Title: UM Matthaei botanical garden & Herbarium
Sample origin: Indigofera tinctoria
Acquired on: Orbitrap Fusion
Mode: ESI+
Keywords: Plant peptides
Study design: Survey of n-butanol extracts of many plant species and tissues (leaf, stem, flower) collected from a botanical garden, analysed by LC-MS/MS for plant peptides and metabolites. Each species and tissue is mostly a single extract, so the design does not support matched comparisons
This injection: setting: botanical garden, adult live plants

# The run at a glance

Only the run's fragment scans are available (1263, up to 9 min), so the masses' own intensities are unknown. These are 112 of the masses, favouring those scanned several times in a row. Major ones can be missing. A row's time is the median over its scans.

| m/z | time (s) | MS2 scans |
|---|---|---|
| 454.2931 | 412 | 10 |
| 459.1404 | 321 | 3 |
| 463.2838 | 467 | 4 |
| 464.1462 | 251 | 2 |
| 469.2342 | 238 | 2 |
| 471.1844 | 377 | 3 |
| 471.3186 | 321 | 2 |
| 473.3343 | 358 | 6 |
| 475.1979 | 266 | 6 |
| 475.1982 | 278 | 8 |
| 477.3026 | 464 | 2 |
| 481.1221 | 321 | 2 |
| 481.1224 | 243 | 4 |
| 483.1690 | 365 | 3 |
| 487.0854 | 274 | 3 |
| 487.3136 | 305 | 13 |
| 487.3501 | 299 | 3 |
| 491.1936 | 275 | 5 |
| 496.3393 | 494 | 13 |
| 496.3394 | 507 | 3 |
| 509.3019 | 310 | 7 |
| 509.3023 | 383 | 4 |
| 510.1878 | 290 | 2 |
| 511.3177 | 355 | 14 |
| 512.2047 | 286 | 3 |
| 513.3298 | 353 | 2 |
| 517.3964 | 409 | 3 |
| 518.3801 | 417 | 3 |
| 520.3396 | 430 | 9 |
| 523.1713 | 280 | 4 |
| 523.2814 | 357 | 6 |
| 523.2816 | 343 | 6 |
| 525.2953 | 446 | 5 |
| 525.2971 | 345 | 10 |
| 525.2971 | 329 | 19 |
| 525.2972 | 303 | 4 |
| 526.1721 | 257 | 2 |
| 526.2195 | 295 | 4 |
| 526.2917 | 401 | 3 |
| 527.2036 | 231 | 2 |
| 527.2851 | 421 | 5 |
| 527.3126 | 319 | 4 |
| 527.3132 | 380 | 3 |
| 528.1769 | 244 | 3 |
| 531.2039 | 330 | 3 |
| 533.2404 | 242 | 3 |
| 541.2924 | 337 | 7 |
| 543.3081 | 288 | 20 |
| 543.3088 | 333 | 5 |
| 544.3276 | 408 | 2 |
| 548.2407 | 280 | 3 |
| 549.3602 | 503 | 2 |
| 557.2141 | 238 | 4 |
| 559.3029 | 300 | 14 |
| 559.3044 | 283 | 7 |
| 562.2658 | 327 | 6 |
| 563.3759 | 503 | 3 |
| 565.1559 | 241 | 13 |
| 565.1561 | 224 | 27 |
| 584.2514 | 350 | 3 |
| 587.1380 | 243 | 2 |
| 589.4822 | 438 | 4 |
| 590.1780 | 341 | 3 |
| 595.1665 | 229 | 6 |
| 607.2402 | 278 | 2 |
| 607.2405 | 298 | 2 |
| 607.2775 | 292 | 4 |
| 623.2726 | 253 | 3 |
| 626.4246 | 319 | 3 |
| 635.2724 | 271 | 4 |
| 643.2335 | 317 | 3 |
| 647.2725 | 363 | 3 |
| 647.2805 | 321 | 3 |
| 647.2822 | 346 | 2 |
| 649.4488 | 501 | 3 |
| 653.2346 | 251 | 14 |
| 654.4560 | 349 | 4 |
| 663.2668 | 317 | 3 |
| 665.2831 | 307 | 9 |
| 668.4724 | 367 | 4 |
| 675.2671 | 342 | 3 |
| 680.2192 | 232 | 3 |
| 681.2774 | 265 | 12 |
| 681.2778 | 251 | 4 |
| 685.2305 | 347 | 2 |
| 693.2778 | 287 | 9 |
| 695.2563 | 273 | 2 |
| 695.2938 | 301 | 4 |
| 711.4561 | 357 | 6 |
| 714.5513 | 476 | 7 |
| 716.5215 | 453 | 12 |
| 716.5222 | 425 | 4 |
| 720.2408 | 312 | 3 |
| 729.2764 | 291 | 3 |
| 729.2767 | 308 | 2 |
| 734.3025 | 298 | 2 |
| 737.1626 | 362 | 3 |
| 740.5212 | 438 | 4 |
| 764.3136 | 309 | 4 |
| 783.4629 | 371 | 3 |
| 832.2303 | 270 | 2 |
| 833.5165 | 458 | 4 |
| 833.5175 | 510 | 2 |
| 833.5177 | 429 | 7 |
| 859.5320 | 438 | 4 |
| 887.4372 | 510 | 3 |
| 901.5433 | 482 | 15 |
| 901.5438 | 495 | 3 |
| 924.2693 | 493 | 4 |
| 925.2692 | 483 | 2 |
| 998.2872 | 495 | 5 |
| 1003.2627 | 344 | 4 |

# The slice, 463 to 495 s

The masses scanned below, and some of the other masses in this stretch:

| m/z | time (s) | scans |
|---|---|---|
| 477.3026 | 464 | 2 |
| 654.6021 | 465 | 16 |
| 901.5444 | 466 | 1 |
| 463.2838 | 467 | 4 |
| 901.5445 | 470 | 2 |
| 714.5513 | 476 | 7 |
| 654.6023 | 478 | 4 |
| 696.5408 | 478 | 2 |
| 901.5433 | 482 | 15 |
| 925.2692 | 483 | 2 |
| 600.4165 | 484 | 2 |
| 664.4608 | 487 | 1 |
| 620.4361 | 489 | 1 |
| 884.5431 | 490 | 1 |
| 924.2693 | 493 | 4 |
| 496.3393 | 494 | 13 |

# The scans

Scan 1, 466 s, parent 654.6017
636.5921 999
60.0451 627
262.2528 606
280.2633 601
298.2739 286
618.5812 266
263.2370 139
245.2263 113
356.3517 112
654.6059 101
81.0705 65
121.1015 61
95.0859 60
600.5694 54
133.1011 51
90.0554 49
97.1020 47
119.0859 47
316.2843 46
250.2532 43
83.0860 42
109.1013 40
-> C40H80NO5+; most likely C40H79NO5 as [M+H]+. No structure assigned. Confidence 1.00.
Annotated peaks:
60.0451: C2H6NO+
81.0705: C6H9+
83.0860: C6H11+
90.0554: C3H8NO2+
95.0859: C7H11+
97.1020: C7H13+
119.0859: C9H11+
121.1015: C9H13+
133.1011: C10H13+
245.2263: C18H29+
250.2532: C17H32N+
262.2528: C18H32N+
263.2370: C18H31O+
280.2633: C18H34NO+
298.2739: C18H36NO2+
316.2843: C18H38NO3+
356.3517: C22H46NO2+
618.5812: C40H76NO3+
636.5921: C40H78NO4+
654.6059: C40H80NO5+ (precursor)

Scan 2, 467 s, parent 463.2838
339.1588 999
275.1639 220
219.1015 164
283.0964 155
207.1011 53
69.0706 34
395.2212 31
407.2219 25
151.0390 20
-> C30H39O4+; most likely C30H38O4 as [M+H]+. No structure assigned. Confidence 0.87.
Annotated peaks:
207.1011: C12H15O3+
219.1015: C13H15O3+
275.1639: C17H23O3+
283.0964: C17H15O4+
339.1588: C21H23O4+

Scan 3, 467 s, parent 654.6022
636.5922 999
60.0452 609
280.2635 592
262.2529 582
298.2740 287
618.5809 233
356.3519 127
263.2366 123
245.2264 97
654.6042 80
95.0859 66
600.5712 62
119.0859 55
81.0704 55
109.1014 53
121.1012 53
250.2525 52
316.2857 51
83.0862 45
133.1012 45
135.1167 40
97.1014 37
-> C40H80NO5+; most likely C40H79NO5 as [M+H]+. No structure assigned. Confidence 1.00.
Annotated peaks:
60.0452: C2H6NO+
81.0704: C6H9+
83.0862: C6H11+
95.0859: C7H11+
109.1014: C8H13+
119.0859: C9H11+
121.1012: C9H13+
133.1012: C10H13+
135.1167: C10H15+
245.2264: C18H29+
250.2525: C17H32N+
262.2529: C18H32N+
263.2366: C18H31O+
280.2635: C18H34NO+
298.2740: C18H36NO2+
316.2857: C18H38NO3+
356.3519: C22H46NO2+
600.5712: C40H74NO2+
618.5809: C40H76NO3+
636.5922: C40H78NO4+
654.6042: C40H80NO5+ (precursor)

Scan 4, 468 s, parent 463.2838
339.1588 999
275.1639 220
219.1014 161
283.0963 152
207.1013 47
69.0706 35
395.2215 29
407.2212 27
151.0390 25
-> C30H39O4+; most likely C30H38O4 as [M+H]+. No structure assigned. Confidence 0.87.
Annotated peaks:
207.1013: C12H15O3+
219.1014: C13H15O3+
275.1639: C17H23O3+
283.0963: C17H15O4+
339.1588: C21H23O4+

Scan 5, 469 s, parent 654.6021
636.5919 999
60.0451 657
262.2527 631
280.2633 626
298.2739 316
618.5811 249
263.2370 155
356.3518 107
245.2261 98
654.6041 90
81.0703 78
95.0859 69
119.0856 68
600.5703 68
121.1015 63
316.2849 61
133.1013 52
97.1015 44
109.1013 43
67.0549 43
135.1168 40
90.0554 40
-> C40H80NO5+; most likely C40H79NO5 as [M+H]+. No structure assigned. Confidence 1.00.
Annotated peaks:
60.0451: C2H6NO+
67.0549: C5H7+
81.0703: C6H9+
95.0859: C7H11+
97.1015: C7H13+
109.1013: C8H13+
119.0856: C9H11+
121.1015: C9H13+
133.1013: C10H13+
135.1168: C10H15+
245.2261: C18H29+
262.2527: C18H32N+
263.2370: C18H31O+
280.2633: C18H34NO+
298.2739: C18H36NO2+
316.2849: C18H38NO3+
356.3518: C22H46NO2+
600.5703: C40H74NO2+
618.5811: C40H76NO3+
636.5919: C40H78NO4+
654.6041: C40H80NO5+ (precursor)

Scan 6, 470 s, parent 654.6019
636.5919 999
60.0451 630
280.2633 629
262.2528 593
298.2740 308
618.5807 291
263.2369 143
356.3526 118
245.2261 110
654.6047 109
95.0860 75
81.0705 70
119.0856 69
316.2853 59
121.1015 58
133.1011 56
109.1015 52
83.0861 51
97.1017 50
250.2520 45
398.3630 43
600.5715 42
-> C40H80NO5+; most likely C40H79NO5 as [M+H]+. No structure assigned. Confidence 1.00.
Annotated peaks:
60.0451: C2H6NO+
81.0705: C6H9+
83.0861: C6H11+
95.0860: C7H11+
97.1017: C7H13+
109.1015: C8H13+
119.0856: C9H11+
121.1015: C9H13+
133.1011: C10H13+
245.2261: C18H29+
250.2520: C17H32N+
262.2528: C18H32N+
263.2369: C18H31O+
280.2633: C18H34NO+
298.2740: C18H36NO2+
316.2853: C18H38NO3+
356.3526: C22H46NO2+
398.3630: C24H48NO3+
600.5715: C40H74NO2+
618.5807: C40H76NO3+
636.5919: C40H78NO4+
654.6047: C40H80NO5+ (precursor)

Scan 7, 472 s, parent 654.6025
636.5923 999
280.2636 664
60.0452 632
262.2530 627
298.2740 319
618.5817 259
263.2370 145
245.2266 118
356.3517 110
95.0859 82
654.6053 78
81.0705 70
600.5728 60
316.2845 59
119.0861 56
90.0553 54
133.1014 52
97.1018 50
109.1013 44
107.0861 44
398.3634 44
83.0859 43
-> C40H80NO5+; most likely C40H79NO5 as [M+H]+. No structure assigned. Confidence 1.00.
Annotated peaks:
60.0452: C2H6NO+
81.0705: C6H9+
83.0859: C6H11+
90.0553: C3H8NO2+
95.0859: C7H11+
97.1018: C7H13+
107.0861: C8H11+
109.1013: C8H13+
119.0861: C9H11+
133.1014: C10H13+
245.2266: C18H29+
262.2530: C18H32N+
263.2370: C18H31O+
280.2636: C18H34NO+
298.2740: C18H36NO2+
316.2845: C18H38NO3+
356.3517: C22H46NO2+
398.3634: C24H48NO3+
600.5728: C40H74NO2+
618.5817: C40H76NO3+
636.5923: C40H78NO4+
654.6053: C40H80NO5+ (precursor)

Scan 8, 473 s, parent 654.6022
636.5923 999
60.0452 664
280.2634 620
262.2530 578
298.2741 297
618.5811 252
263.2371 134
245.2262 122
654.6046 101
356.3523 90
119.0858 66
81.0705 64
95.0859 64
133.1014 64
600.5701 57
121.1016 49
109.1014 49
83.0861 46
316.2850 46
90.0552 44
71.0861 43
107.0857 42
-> C40H80NO5+; most likely C40H79NO5 as [M+H]+. No structure assigned. Confidence 1.00.
Annotated peaks:
60.0452: C2H6NO+
71.0861: C5H11+
81.0705: C6H9+
83.0861: C6H11+
90.0552: C3H8NO2+
95.0859: C7H11+
107.0857: C8H11+
109.1014: C8H13+
119.0858: C9H11+
121.1016: C9H13+
133.1014: C10H13+
245.2262: C18H29+
262.2530: C18H32N+
263.2371: C18H31O+
280.2634: C18H34NO+
298.2741: C18H36NO2+
316.2850: C18H38NO3+
356.3523: C22H46NO2+
600.5701: C40H74NO2+
618.5811: C40H76NO3+
636.5923: C40H78NO4+
654.6046: C40H80NO5+ (precursor)

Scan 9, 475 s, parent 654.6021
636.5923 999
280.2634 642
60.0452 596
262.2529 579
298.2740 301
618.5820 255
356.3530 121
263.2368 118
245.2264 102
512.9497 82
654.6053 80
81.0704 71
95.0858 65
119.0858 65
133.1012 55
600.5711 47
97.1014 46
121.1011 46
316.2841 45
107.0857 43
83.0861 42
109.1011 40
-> C40H80NO5+; most likely C40H79NO5 as [M+H]+. No structure assigned. Confidence 1.00.
Annotated peaks:
60.0452: C2H6NO+
81.0704: C6H9+
83.0861: C6H11+
95.0858: C7H11+
97.1014: C7H13+
107.0857: C8H11+
109.1011: C8H13+
119.0858: C9H11+
121.1011: C9H13+
133.1012: C10H13+
245.2264: C18H29+
262.2529: C18H32N+
263.2368: C18H31O+
280.2634: C18H34NO+
298.2740: C18H36NO2+
316.2841: C18H38NO3+
356.3530: C22H46NO2+
600.5711: C40H74NO2+
618.5820: C40H76NO3+
636.5923: C40H78NO4+
654.6053: C40H80NO5+ (precursor)

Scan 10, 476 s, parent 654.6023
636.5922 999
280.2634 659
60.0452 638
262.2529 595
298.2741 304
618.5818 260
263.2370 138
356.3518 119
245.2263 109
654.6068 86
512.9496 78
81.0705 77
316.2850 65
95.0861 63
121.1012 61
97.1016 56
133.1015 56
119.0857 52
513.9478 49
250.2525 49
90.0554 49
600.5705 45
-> C40H80NO5+; most likely C40H79NO5 as [M+H]+. No structure assigned. Confidence 1.00. Likely class: Sphingolipids.
Annotated peaks:
60.0452: C2H6NO+
81.0705: C6H9+
90.0554: C3H8NO2+
95.0861: C7H11+
97.1016: C7H13+
119.0857: C9H11+
121.1012: C9H13+
133.1015: C10H13+
245.2263: C18H29+
250.2525: C17H32N+
262.2529: C18H32N+
263.2370: C18H31O+
280.2634: C18H34NO+
298.2741: C18H36NO2+
316.2850: C18H38NO3+
356.3518: C22H46NO2+
600.5705: C40H74NO2+
618.5818: C40H76NO3+
636.5922: C40H78NO4+
654.6068: C40H80NO5+ (precursor)

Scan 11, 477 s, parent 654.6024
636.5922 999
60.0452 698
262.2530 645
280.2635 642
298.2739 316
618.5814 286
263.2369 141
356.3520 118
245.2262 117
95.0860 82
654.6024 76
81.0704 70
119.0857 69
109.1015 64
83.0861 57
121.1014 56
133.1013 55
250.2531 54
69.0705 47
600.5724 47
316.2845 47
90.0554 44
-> C40H80NO5+; most likely C40H79NO5 as [M+H]+. No structure assigned. Confidence 1.00.
Annotated peaks:
60.0452: C2H6NO+
69.0705: C5H9+
81.0704: C6H9+
83.0861: C6H11+
90.0554: C3H8NO2+
95.0860: C7H11+
109.1015: C8H13+
119.0857: C9H11+
121.1014: C9H13+
133.1013: C10H13+
245.2262: C18H29+
250.2531: C17H32N+
262.2530: C18H32N+
263.2369: C18H31O+
280.2635: C18H34NO+
298.2739: C18H36NO2+
316.2845: C18H38NO3+
356.3520: C22H46NO2+
600.5724: C40H74NO2+
618.5814: C40H76NO3+
636.5922: C40H78NO4+
654.6024: C40H80NO5+ (precursor)

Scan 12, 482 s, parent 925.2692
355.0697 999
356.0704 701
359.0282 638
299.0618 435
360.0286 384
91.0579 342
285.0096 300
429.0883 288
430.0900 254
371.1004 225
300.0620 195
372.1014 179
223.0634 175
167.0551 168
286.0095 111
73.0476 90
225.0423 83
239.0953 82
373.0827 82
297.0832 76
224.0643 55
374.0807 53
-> Reads as siloxane background ion. Confidence 0.95.

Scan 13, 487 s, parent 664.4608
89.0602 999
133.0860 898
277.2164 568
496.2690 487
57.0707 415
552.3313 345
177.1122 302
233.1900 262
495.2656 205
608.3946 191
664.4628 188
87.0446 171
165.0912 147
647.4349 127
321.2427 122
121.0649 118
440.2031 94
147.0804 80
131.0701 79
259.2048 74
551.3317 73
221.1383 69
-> Ion formula C34H66NO11+; adduct and structure open. Confidence 1.00.
Annotated peaks:
57.0707: C4H9+
87.0446: C4H7O2+
89.0602: C4H9O2+
121.0649: C8H9O+
131.0701: C6H11O3+
133.0860: C6H13O3+
147.0804: C10H11O+
165.0912: C10H13O2+
177.1122: C8H17O4+
221.1383: C10H21O5+
233.1900: C16H25O+
259.2048: C18H27O+
277.2164: C18H29O2+
321.2427: C20H33O3+
647.4349: C34H63O11+
664.4628: C34H66NO11+ (precursor)

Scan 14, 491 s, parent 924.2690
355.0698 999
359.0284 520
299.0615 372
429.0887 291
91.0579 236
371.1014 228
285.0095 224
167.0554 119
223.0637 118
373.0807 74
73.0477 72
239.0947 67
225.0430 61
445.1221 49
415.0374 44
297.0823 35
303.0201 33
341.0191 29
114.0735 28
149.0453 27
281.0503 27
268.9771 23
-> Reads as siloxane background ion. Confidence 0.95.

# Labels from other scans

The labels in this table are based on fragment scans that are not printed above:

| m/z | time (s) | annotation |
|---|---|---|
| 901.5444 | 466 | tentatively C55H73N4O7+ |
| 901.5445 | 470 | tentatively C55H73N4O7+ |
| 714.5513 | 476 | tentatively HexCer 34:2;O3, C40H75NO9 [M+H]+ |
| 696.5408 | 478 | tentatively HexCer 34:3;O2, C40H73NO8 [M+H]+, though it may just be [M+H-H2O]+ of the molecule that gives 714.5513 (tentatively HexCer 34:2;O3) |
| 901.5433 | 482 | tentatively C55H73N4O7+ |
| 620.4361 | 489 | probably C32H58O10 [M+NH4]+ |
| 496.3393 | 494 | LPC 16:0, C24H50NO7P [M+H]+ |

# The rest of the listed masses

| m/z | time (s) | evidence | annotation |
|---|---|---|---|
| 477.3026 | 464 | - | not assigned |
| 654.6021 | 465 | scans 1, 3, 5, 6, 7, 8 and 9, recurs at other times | probably C40H79NO5 [M+H]+ (perhaps background, or a peak's tail) |
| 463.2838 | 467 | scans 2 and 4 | probably C30H38O4 [M+H]+ |
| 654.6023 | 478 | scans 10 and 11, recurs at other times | probably C40H79NO5 [M+H]+ (perhaps background, or a peak's tail) |
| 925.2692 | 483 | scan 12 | probably a siloxane background ion |
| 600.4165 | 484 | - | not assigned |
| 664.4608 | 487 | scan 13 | C34H66NO11+ |
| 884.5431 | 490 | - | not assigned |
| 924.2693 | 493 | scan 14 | probably a siloxane background ion |